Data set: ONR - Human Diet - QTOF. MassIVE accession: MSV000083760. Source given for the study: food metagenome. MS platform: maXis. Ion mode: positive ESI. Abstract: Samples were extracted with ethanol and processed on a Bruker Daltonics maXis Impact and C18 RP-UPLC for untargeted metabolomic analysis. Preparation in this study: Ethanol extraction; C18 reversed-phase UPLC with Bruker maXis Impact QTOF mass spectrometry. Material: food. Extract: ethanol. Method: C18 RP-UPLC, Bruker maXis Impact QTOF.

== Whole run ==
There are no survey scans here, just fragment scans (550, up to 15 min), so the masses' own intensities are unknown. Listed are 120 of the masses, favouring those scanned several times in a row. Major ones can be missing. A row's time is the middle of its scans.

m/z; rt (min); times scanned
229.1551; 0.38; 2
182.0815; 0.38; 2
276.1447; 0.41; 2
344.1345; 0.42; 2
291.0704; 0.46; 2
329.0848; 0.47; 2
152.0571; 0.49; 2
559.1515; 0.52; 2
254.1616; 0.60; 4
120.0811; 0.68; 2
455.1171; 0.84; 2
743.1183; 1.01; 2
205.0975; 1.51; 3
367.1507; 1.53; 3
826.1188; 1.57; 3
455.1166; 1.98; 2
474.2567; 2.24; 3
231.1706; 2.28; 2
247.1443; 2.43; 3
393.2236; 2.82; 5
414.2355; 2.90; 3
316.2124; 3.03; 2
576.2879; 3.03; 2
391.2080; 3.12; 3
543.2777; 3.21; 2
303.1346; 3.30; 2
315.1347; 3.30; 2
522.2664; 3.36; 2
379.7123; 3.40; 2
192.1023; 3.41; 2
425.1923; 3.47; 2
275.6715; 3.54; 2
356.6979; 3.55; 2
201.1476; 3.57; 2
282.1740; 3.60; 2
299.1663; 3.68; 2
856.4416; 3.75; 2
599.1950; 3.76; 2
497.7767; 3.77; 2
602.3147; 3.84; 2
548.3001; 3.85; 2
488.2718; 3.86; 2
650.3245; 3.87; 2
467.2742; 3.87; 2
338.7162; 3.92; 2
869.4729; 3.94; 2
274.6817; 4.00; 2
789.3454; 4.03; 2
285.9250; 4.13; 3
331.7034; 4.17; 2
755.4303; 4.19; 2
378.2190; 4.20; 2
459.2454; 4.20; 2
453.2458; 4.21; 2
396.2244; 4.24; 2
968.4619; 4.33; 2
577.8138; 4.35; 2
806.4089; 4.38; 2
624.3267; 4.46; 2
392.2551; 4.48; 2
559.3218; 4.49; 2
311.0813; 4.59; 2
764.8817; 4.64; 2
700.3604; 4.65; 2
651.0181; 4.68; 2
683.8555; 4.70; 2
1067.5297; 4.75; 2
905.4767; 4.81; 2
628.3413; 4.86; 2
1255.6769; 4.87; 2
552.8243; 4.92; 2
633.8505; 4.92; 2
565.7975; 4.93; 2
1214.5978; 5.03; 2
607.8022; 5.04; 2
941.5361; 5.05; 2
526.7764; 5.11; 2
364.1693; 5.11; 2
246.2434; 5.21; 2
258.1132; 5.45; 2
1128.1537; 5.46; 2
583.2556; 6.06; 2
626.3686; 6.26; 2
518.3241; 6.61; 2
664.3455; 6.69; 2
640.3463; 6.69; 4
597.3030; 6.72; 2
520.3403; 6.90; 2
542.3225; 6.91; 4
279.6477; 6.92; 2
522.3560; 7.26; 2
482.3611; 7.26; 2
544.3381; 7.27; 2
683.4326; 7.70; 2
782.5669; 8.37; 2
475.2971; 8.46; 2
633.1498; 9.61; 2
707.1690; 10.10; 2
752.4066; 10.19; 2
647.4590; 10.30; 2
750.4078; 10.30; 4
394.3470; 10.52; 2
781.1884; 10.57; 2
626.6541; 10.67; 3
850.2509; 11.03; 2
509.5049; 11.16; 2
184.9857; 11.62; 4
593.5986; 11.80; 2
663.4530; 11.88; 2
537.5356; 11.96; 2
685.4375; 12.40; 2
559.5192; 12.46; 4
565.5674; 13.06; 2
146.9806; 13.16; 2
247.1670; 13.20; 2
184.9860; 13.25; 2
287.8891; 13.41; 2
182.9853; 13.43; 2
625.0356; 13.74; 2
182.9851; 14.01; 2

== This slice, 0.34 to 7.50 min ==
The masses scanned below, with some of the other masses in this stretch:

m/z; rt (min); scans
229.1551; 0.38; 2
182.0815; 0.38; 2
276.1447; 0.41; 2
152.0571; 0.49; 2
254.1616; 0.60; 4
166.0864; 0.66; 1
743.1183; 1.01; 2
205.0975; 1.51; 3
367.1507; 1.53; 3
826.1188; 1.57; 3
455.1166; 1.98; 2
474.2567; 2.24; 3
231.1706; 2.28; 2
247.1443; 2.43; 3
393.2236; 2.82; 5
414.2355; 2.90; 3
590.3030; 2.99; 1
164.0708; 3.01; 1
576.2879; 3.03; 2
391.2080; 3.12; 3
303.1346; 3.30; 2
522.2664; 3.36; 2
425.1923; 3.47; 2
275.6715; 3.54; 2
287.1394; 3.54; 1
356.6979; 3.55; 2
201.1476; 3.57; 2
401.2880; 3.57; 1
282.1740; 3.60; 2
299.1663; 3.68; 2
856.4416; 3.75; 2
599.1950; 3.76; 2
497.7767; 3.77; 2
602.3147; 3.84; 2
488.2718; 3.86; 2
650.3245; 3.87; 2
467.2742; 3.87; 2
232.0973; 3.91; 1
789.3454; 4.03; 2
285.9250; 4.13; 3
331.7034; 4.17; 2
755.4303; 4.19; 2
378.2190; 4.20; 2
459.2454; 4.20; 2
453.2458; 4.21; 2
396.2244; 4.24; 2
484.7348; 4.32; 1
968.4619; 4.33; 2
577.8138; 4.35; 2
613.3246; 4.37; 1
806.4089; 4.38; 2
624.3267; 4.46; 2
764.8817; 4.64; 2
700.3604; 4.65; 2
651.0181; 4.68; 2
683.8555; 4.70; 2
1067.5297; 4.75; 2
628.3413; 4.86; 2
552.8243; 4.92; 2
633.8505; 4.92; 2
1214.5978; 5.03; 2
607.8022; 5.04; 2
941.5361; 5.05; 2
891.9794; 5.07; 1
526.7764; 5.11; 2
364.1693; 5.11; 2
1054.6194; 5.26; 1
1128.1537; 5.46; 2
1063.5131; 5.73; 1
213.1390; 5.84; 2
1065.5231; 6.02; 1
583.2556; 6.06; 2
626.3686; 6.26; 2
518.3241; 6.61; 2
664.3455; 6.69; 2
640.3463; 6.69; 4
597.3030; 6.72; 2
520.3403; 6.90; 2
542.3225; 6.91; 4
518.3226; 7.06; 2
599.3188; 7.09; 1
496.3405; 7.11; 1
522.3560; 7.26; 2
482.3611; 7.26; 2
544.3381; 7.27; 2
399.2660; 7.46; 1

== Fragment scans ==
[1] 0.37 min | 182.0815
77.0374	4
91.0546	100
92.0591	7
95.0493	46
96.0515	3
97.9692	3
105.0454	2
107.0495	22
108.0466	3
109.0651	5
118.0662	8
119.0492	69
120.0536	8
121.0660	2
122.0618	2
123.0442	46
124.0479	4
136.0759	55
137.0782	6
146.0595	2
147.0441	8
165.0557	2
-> [M+H]+, C9H11NO3, NC(Cc1ccc(O)cc1)C(=O)O, Tyrosine [level 2] Stereochemistry is not determined.
Peak formulas, by exact mass: 91.0546 C7H7+ benzyl/tropylium; 95.0493 C6H7O+ (piece *c1ccc(O)cc1); 107.0495 C7H7O+ hydroxybenzyl; 109.0651 C7H9O+ (piece *Cc1ccc(O)cc1); 118.0662 C8H8N+ (loss of CH2O2 + H2O); 119.0492 C8H7O+ (loss of CH5NO2); 121.0660 C8H9O+ (loss of CH3NO2); 123.0442 C7H7O2+ (loss of C2H5NO); 136.0759 C8H10NO+ tyrosine immonium; 147.0441 C9H7O2+ (loss of H2O + NH3); 165.0557 C9H9O3+ (loss of NH3)

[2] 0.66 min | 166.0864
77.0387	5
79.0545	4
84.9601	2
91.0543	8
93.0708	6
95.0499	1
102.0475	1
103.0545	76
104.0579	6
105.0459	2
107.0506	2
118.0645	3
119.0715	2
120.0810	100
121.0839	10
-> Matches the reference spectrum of Phenylalanine. Formula C9H11NO2, ion [M+H]+, structure NC(Cc1ccccc1)C(=O)O. A positional isomer or stereoisomer could give the same spectrum.
Peak formulas, by exact mass: 79.0545 C6H7+ (piece *c1ccccc1); 91.0543 C7H7+ benzyl/tropylium; 93.0708 C7H9+ (piece *Cc1ccccc1); 95.0499 C6H7O+ (loss of C3H5NO); 103.0545 C8H7+ (loss of CH5NO2); 118.0645 C8H8N+ (loss of CH4O2); 120.0810 C8H10N+ phenylalanine immonium

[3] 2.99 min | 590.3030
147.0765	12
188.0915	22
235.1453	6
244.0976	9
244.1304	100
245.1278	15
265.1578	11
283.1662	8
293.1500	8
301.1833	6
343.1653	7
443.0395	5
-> C25H44N5O11+; most likely C25H43N5O11 as [M+H]+. No structure assigned.
Peak formulas, by exact mass: 147.0765 C5H11N2O3+; 188.0915 C8H14NO4+; 235.1453 C13H19N2O2+; 244.0976 C14H14NO3+; 244.1304 C10H18N3O4+; 245.1278 C12H15N5O+•; 265.1578 C17H19N3+•; 283.1662 C14H23N2O4+; 293.1500 C15H21N2O4+

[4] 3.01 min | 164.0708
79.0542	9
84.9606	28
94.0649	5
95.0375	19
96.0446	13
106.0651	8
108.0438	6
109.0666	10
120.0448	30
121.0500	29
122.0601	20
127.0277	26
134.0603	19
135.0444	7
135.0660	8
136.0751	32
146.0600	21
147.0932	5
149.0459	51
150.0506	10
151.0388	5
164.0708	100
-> Composition C9H10NO2+; not identified further. This ion alone may not settle the call.
Peak formulas, by exact mass: 79.0542 C6H7+ (loss of C3H3NO2); 135.0444 C8H7O2+ (loss of CH3N); 164.0708 C9H10NO2+ (precursor)

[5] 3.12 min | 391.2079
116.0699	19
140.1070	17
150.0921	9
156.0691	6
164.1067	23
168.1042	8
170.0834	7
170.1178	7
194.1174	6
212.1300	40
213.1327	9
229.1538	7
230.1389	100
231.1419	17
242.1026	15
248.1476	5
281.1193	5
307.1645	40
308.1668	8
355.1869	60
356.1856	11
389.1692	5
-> C17H31N2O8+; most likely C17H30N2O8 as [M+H]+. No structure assigned. Class: Carboxylic acids and derivatives.
Possible structures for C17H30N2O8 [M+H]+ (probability): CC(C)CC(NCC(=O)C(O)C(O)C(O)CO)C(=O)N1CCCC1C(=O)O (in silico): 0.17; CCC(C)C(NCC(=O)C(O)C(O)C(O)CO)C(=O)N1CCCC1C(=O)O (in silico): 0.03; other: 0.80
Peak formulas, by exact mass: 116.0699 C5H10NO2+; 140.1070 C8H14NO+; 150.0921 C9H12NO+; 164.1067 C10H14NO+; 170.1178 C9H16NO2+; 194.1174 C11H16NO2+; 230.1389 C11H20NO4+; 242.1026 C11H16NO5+; 355.1869 C17H27N2O6+ (loss of 2 H2O)

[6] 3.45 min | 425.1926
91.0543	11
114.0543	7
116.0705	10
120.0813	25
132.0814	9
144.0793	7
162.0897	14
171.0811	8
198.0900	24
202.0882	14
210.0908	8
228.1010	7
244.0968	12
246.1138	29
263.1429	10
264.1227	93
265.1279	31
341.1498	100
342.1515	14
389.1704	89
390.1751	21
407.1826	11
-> C20H29N2O8+; most likely C20H28N2O8 as [M+H]+. No structure assigned. Class: Carboxylic acids and derivatives.
Possible structures for C20H28N2O8 [M+H]+ (probability): O=C(CNC(Cc1ccccc1)C(=O)N1CCCC1C(=O)O)C(O)C(O)C(O)CO (in silico): 0.19; O=C(O)C1CCCN1C(=O)C(Cc1ccccc1)NCC1(O)OC(CO)C(O)C1O (in silico): 0.04; other: 0.77
Peak formulas, by exact mass: 91.0543 C7H7+; 114.0543 C5H8NO2+; 116.0705 C5H10NO2+; 120.0813 C8H10N+; 132.0814 C9H10N+; 171.0811 C12H11O+; 198.0900 C10H14O4+•; 210.0908 C14H12NO+; 244.0968 C14H14NO3+; 246.1138 C14H16NO3+; 263.1429 C19H19O+; 264.1227 C14H18NO4+; 341.1498 C19H21N2O4+; 389.1704 C20H25N2O6+ (loss of 2 H2O); 407.1826 C20H27N2O7+ (loss of H2O)

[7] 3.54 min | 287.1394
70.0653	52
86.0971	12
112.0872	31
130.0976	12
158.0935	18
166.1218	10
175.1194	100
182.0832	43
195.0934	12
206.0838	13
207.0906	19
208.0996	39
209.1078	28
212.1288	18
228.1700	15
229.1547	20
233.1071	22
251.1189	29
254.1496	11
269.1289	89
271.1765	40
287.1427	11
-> C16H19N2O3+; most likely C16H18N2O3 as [M+H]+. No structure assigned.

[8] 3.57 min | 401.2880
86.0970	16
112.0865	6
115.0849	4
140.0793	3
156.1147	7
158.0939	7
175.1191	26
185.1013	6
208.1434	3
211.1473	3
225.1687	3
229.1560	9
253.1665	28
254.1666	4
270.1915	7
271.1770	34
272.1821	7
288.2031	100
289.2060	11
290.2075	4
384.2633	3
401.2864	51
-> Likely leucylisoleucylarginine, CCC(C)C(NC(=O)C(N)CC(C)C)C(=O)NC(CCCN=C(N)N)C(=O)O or a close isomer (C18H36N6O4, [M+H]+). Class: Polypeptides.
Peak formulas, by exact mass: 86.0970 C5H12N+; 112.0865 C5H10N3+; 175.1191 C6H15N4O2+; 229.1560 C11H21N2O3+; 253.1665 C12H21N4O2+; 271.1770 C12H23N4O3+; 288.2031 C12H26N5O3+; 401.2864 C18H37N6O4+ (precursor)

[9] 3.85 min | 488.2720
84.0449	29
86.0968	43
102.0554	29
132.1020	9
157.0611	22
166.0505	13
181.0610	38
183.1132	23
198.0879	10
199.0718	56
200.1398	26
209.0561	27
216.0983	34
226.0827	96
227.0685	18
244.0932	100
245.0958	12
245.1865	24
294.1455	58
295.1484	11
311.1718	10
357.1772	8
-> C21H38N5O8+; most likely C21H37N5O8 as [M+H]+. No structure assigned.
Possible structures for C21H37N5O8 [M+H]+ (probability): CC(C)CC(NC(=O)C(CC(C)C)NC(=O)C(CC(N)=O)NC(=O)C(N)CCC(=O)O)C(=O)O (in silico): 0.06; CCC(C)C(NC(=O)C(CC(N)=O)NC(=O)C(N)CCC(=O)O)C(=O)NC(CC(C)C)C(=O)O (in silico): 0.05; CCC(C)C(NC(=O)C(CC(C)C)NC(=O)C(CC(N)=O)NC(=O)C(N)CCC(=O)O)C(=O)O (in silico): 0.03; other: 0.86
Peak formulas, by exact mass: 84.0449 C4H6NO+; 86.0968 C5H12N+; 102.0554 C4H8NO2+; 132.1020 C6H14NO2+; 157.0611 C6H9N2O3+; 166.0505 C8H8NO3+; 181.0610 C8H9N2O3+; 183.1132 C9H15N2O2+; 198.0879 C8H12N3O3+; 199.0718 C8H11N2O4+; 200.1398 C9H18N3O2+; 209.0561 C9H9N2O4+; 216.0983 C8H14N3O4+; 226.0827 C9H12N3O4+; 227.0685 C12H9N3O2+•; 244.0932 C9H14N3O5+; 245.1865 C12H25N2O3+; 294.1455 C14H20N3O4+; 357.1772 C15H25N4O6+

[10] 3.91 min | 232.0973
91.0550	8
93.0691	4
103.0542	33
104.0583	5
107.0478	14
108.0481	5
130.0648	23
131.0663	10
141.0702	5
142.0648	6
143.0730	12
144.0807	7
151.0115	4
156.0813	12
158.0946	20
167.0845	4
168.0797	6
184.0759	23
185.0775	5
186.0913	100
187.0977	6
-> C13H14NO3+; most likely C13H13NO3 as [M+H]+. No structure assigned. Class: Carboxylic acids and derivatives.
Possible structures for C13H13NO3 [M+H]+ (probability): 2-(furan-2-ylamino)-3-phenylpropanoic acid, O=C(O)C(Cc1ccccc1)Nc1ccco1: 0.14; O=C(O)C(Cc1ccccc1)N1CC=CC1=O (in silico): 0.14; 2-(but-3-ynoylamino)-3-phenylpropanoic acid, C#CCC(=O)NC(Cc1ccccc1)C(=O)O: 0.03; other: 0.69
Peak formulas, by exact mass: 91.0550 C7H7+; 103.0542 C8H7+; 130.0648 C9H8N+; 141.0702 C11H9+ (loss of C2H5NO3); 142.0648 C10H8N+ (loss of C3H6O3); 143.0730 C10H9N+•; 144.0807 C10H10N+ (loss of C3H4O3); 156.0813 C11H10N+ (loss of C2H4O3); 184.0759 C12H10NO+ (loss of CH4O2); 186.0913 C12H12NO+ (loss of CH2O2)

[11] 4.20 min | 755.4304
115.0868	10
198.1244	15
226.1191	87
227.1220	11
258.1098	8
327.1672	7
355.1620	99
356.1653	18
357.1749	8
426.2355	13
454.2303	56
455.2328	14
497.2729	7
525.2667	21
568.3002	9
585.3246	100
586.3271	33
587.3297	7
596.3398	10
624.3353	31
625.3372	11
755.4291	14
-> C34H59N8O11+; most likely C34H58N8O11 as [M+H]+. No structure assigned.
Peak formulas, by exact mass: 115.0868 C5H11N2O+; 198.1244 C9H16N3O2+; 226.1191 C10H16N3O3+; 525.2667 C23H37N6O8+; 585.3246 C26H45N6O9+; 596.3398 C27H46N7O8+; 624.3353 C28H46N7O9+; 755.4291 C34H59N8O11+ (precursor)

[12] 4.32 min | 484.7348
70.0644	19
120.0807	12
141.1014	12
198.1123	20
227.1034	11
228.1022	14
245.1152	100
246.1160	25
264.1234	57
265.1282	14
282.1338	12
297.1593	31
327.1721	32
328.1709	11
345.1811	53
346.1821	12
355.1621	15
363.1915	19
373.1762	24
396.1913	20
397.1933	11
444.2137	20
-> Low-mass fragments fit 120.0807 C8H10N+. No formula scored well. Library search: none.

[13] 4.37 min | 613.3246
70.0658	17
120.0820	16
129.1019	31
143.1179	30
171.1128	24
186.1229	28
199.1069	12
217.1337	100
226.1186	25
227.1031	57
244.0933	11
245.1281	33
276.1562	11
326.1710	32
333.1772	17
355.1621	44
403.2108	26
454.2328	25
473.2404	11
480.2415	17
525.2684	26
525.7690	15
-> Low-mass fragments fit 143.1179 C7H15N2O+, 70.0658 C4H8N+. No formula scored well. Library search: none.

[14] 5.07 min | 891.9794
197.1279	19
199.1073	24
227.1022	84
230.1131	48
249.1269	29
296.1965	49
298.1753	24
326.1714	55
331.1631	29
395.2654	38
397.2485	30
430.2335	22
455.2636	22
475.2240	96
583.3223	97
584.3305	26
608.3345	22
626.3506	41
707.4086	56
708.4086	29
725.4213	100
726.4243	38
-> No formula scored well. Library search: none.

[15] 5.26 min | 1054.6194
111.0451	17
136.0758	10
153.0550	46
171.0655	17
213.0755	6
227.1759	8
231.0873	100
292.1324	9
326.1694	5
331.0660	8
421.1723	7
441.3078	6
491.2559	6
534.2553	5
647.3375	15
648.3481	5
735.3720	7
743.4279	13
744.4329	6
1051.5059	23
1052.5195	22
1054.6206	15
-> Low-mass fragments fit 153.0550 C8H9O3+, 136.0758 C8H10NO+. No formula scored well. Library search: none.

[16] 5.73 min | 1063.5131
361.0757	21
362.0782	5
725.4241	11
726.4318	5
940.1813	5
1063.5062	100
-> C52H80NaO21+; most likely C52H80O21 as [M+Na]+. No structure assigned. This scan alone may not settle the call.
Peak formulas, by exact mass: 361.0757 C12H18NaO11+; 725.4241 C40H62NaO10+; 726.4318 C40H63NaO10+•; 1063.5062 C52H80NaO21+ (precursor)

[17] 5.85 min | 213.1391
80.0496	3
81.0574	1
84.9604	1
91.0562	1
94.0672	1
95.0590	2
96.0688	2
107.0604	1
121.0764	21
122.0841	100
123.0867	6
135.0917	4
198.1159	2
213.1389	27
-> C14H17N2+; most likely C14H16N2 as [M+H]+. No structure assigned.
Possible structures for C14H16N2 [M+H]+ (probability): 3,5-dimethyl-2-(2-phenylethyl)pyrazine, Cc1cnc(CCc2ccccc2)c(C)n1: 0.09; 2,5-dimethyl-3-(2-phenylethyl)pyrazine, Cc1cnc(C)c(CCc2ccccc2)n1 (in silico): 0.03; other: 0.88
Peak formulas, by exact mass: 121.0764 C7H9N2+ (loss of C7H8); 122.0841 C7H10N2+•; 135.0917 C8H11N2+ (loss of C6H6); 213.1389 C14H17N2+ (precursor)

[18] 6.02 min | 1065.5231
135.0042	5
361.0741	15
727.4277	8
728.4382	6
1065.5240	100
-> Tentative composition C52H82NaO21+. This scan alone may not settle the call.
Peak formulas, by exact mass: 361.0741 C12H18NaO11+; 728.4382 C38H64O13+•; 1065.5240 C52H82NaO21+ (precursor)

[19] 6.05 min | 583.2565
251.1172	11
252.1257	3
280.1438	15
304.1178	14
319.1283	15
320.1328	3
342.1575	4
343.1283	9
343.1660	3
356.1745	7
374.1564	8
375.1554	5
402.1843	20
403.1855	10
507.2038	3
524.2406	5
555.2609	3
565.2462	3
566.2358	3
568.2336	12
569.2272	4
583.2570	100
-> Neutral losses: H2O to 565.2462, CO to 555.2609. No formula scored well. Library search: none.

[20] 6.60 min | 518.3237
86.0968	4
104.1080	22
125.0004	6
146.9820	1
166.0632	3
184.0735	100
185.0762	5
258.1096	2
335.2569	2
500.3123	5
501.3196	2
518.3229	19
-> Lipid: LPC 18:3 (C26H48NO7P, [M+H]+).
Peak formulas, by exact mass: 86.0968 C5H12N+; 104.1080 C5H14NO+; 125.0004 C2H6O4P+; 184.0735 C5H15NO4P+; 518.3229 C26H49NO7P+ (precursor)

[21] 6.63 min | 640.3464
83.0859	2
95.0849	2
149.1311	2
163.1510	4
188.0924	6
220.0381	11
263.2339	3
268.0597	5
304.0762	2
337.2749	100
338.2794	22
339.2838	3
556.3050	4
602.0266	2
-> C29H55NO12P+; most likely C29H54NO12P as [M+H]+. No structure assigned. Class: Glycerophospholipids.
Possible structures for C29H54NO12P [M+H]+ (probability): CCCCCC=CCC=CCCCCCCCC(=O)OC(CO)COP(=O)(O)OCCNCC1(O)OCC(O)C(O)C1O: 0.19; CCCCCC=CCC=CCCCCCCCC(=O)OCC(O)COP(=O)(O)OCCNCC1(O)OCC(O)C(O)C1O: 0.18; other: 0.63
Peak formulas, by exact mass: 188.0924 C8H14NO4+; 220.0381 C7H11NO5P+; 268.0597 C8H15NO7P+; 337.2749 C21H37O3+; 556.3050 C28H47NO8P+

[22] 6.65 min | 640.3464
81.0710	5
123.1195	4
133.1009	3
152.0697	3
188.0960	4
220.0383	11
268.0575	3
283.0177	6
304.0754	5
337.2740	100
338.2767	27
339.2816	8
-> Composition C29H55NO12P+; not identified further. Class: Glycerophospholipids.
Peak formulas, by exact mass: 81.0710 C6H9+; 220.0383 C7H11NO5P+; 337.2740 C21H37O3+

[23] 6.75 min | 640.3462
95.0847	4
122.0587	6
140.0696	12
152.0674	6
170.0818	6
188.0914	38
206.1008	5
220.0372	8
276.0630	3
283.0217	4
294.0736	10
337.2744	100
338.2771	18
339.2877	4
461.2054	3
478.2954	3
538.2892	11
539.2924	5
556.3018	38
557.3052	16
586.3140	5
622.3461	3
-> C29H55NO12P+; most likely C29H54NO12P as [M+H]+. No structure assigned. Class: Glycerophospholipids.
Possible structures for C29H54NO12P [M+H]+ (probability): CCCCCC=CCC=CCCCCCCCC(=O)OCC(O)COP(=O)(O)OCCNCC1(O)OCC(O)C(O)C1O: 0.44; CCCCCC=CCC=CCCCCCCCC(=O)OC(CO)COP(=O)(O)OCCNCC1(O)OCC(O)C(O)C1O: 0.27; Hexosyl LPE 18:2, CCCCCC=CCC=CCCCCCCCC(=O)OC(CO)COP(=O)(O)OCCNC1OC(CO)C(O)C(O)C1O: 0.06; other: 0.23
Peak formulas, by exact mass: 170.0818 C8H12NO3+; 188.0914 C8H14NO4+; 220.0372 C7H11NO5P+; 283.0217 C8H12O9P+; 294.0736 C10H17NO7P+; 337.2744 C21H37O3+; 586.3140 C29H49NO9P+ (loss of 3 H2O)

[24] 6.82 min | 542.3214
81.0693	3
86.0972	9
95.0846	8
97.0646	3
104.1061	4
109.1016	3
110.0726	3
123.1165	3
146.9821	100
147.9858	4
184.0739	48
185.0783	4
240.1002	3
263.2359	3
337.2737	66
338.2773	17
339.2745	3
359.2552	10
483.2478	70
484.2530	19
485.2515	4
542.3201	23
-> C26H50NNaO7P+; most likely C26H50NO7P as [M+Na]+. No structure assigned.
Peak formulas, by exact mass: 86.0972 C5H12N+; 146.9821 C2H5NaO4P+; 337.2737 C21H37O3+; 359.2552 C21H36NaO3+; 483.2478 C23H41NaO7P+ (loss of C3H9N); 542.3201 C26H50NNaO7P+ (precursor)

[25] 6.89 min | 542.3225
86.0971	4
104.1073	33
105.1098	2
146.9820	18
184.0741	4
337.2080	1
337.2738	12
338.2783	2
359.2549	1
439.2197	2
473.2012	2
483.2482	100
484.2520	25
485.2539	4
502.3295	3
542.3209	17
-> C26H50NNaO7P+; most likely C26H50NO7P as [M+Na]+. No structure assigned. Class: Glycerophospholipids.
Peak formulas, by exact mass: 104.1073 C5H14NO+; 146.9820 C2H5NaO4P+; 337.2738 C21H37O3+; 483.2482 C23H41NaO7P+ (loss of C3H9N); 542.3209 C26H50NNaO7P+ (precursor)

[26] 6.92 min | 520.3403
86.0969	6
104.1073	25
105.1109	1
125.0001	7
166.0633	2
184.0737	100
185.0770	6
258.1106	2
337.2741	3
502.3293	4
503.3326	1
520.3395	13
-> Appears at about the same time as scan 24, and the two masses fit one molecule, C26H50NO7P, as [M+Na]+ there and [M+H]+ here. Fragments are those of a lysophosphatidylcholine. Mass fits LPC 18:2, C26H50NO7P, as [M+H]+.
Peak formulas, by exact mass: 86.0969 C5H12N+; 104.1073 C5H14NO+; 125.0001 C2H6O4P+; 184.0737 C5H15NO4P+; 502.3293 C26H49NO6P+ (loss of H2O); 520.3395 C26H51NO7P+ (precursor)

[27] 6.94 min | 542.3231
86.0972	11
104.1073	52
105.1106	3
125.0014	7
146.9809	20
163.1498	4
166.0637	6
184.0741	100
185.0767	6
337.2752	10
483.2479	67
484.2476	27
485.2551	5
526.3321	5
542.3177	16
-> Comes out with scan 26, and together they fit one molecule, C26H50NO7P, as [M+H]+ there and [M+Na]+ here. The ion is then C26H50NNaO7P+.
Peak formulas, by exact mass: 86.0972 C5H12N+; 104.1073 C5H14NO+; 337.2752 C21H37O3+; 483.2479 C23H41NaO7P+ (loss of C3H9N); 542.3177 C26H50NNaO7P+ (precursor)

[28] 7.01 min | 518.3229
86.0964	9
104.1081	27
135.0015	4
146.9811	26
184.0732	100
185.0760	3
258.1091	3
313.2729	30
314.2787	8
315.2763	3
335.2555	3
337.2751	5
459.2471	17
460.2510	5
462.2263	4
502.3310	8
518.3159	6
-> Composition C24H50NNaO7P+; not identified further. Class: Glycerophospholipids.
Peak formulas, by exact mass: 86.0964 C5H12N+; 104.1081 C5H14NO+; 146.9811 C2H5NaO4P+; 337.2751 C21H37O3+

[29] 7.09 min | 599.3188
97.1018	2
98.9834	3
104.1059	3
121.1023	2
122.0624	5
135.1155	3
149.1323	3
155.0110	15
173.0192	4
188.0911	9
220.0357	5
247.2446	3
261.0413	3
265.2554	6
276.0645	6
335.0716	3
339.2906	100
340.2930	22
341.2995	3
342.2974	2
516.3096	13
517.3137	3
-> Tentatively the lipid LPI 18:1 (C27H51O12P, [M+H]+). This scan alone may not settle the call.
Peak formulas, by exact mass: 155.0110 C3H8O5P+; 339.2906 C21H39O3+

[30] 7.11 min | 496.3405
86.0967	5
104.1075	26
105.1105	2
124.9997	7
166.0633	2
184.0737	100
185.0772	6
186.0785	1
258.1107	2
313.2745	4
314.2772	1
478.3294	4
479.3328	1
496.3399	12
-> Lipid: LPC 16:0 (C24H50NO7P, [M+H]+).
Peak formulas, by exact mass: 86.0967 C5H12N+; 104.1075 C5H14NO+; 124.9997 C2H6O4P+; 184.0737 C5H15NO4P+; 313.2745 C19H37O3+; 496.3399 C24H51NO7P+ (precursor)

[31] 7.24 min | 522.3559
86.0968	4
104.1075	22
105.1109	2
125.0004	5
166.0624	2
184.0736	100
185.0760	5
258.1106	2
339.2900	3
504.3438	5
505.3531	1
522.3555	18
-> Level 3: LPC 18:1 | C26H52NO7P | [M+H]+.
Peak formulas, by exact mass: 104.1075 C5H14NO+; 125.0004 C2H6O4P+; 184.0736 C5H15NO4P+; 522.3555 C26H53NO7P+ (precursor)

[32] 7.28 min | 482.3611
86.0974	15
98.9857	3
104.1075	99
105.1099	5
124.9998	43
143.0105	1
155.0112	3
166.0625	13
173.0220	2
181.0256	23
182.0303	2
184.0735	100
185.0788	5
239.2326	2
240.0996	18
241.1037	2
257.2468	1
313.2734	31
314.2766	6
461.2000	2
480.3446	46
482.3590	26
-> Tentative: LPC O-16:0 (C24H52NO6P, [M+H]+).
Peak formulas, by exact mass: 86.0974 C5H12N+; 104.1075 C5H14NO+; 124.9998 C2H6O4P+; 166.0625 C5H13NO3P+; 184.0735 C5H15NO4P+; 482.3590 C24H53NO6P+ (precursor)

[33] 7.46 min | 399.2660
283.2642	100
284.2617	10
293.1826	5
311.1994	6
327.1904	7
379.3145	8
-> Formula candidates: C22H40O4P+ 0.10. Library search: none.

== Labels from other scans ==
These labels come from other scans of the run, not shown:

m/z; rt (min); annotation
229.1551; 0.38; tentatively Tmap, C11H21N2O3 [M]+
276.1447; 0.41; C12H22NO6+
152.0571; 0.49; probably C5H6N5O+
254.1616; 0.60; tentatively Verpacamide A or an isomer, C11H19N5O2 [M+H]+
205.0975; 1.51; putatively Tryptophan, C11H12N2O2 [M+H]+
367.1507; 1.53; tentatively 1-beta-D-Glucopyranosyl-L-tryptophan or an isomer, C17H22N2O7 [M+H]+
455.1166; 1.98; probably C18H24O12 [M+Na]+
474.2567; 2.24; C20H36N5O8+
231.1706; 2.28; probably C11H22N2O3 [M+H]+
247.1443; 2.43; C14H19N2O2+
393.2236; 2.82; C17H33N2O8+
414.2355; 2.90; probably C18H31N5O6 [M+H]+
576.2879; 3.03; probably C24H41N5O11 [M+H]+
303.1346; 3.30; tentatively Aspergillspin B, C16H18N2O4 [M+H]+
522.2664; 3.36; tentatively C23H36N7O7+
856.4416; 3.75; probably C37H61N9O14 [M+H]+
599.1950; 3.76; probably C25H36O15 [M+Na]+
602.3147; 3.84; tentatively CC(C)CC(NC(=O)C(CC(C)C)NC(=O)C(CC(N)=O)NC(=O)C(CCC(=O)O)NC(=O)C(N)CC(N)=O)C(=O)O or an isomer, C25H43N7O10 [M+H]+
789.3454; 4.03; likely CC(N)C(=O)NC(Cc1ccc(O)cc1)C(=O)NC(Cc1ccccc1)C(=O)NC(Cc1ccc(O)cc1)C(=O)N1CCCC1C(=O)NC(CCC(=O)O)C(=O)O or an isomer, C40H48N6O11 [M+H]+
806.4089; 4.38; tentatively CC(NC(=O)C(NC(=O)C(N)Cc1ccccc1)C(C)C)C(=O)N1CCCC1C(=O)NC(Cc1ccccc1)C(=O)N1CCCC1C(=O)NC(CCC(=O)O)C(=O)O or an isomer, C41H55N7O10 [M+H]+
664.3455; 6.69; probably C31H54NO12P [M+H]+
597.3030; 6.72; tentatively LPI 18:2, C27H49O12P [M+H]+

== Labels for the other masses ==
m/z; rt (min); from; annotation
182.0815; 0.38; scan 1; putatively Tyrosine, C9H11NO3 [M+H]+
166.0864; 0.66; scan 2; putatively Phenylalanine, C9H11NO2 [M+H]+
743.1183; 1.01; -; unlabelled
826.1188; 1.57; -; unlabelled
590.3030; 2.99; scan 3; probably C25H43N5O11 [M+H]+
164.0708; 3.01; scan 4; probably C9H10NO2+
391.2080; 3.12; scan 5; probably C17H30N2O8 [M+H]+
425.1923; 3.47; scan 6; probably C20H28N2O8 [M+H]+
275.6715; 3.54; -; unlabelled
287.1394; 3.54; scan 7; probably C16H18N2O3 [M+H]+
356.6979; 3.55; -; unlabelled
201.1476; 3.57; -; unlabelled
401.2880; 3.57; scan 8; likely leucylisoleucylarginine or an isomer, C18H36N6O4 [M+H]+
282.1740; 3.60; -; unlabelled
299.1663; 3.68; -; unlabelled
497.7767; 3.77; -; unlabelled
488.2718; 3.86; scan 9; probably C21H37N5O8 [M+H]+
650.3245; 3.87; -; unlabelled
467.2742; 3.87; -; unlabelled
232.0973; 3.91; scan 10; probably C13H13NO3 [M+H]+
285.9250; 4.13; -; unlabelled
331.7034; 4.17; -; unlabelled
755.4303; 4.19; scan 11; probably C34H58N8O11 [M+H]+
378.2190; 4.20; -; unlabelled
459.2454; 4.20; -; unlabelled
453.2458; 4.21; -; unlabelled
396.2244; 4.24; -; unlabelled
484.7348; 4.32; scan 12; unlabelled
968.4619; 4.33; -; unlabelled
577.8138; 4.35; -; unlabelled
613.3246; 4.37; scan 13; unlabelled
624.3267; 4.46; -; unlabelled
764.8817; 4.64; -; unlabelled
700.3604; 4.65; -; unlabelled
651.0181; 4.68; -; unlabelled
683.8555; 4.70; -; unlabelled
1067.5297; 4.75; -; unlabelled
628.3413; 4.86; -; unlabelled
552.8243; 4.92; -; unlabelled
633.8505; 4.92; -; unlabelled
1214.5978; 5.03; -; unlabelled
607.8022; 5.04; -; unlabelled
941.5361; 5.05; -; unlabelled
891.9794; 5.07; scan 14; unlabelled
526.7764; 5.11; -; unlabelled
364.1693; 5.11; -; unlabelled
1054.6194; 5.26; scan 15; unlabelled
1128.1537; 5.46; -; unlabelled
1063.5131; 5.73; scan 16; probably C52H80O21 [M+Na]+
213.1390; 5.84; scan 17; probably C14H16N2 [M+H]+
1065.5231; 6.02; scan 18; tentatively C52H82NaO21+
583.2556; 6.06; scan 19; unlabelled
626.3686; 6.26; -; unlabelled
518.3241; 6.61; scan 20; LPC 18:3, C26H48NO7P [M+H]+
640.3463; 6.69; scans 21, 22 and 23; probably C29H54NO12P [M+H]+
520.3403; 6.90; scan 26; LPC 18:2, C26H50NO7P [M+H]+
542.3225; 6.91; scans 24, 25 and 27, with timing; probably [M+Na]+ of the molecule that gives 520.3403 (LPC 18:2)
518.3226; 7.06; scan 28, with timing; probably [M+Na]+ of the molecule that gives 496.3405 (LPC 16:0)
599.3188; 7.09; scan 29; tentatively LPI 18:1, C27H51O12P [M+H]+
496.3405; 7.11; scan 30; LPC 16:0, C24H50NO7P [M+H]+
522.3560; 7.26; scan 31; LPC 18:1, C26H52NO7P [M+H]+
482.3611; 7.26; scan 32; tentatively LPC O-16:0 or an isomer, C24H52NO6P [M+H]+
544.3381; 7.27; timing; probably [M+Na]+ of the molecule that gives 522.3560 (LPC 18:1)
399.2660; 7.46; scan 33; unlabelled

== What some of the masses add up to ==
- At 6.90 min, 2 masses probably come from one molecule, LPC 18:2 (C26H50NO7P): 520.3403 [M+H]+ and 542.3225 [M+Na]+.
- At 7.11 min, 2 masses probably come from one molecule, LPC 16:0 (C24H50NO7P): 496.3405 [M+H]+ and 518.3226 [M+Na]+.
- At 7.26 min, 2 masses probably come from one molecule, LPC 18:1 (C26H52NO7P): 522.3560 [M+H]+ and 544.3381 [M+Na]+.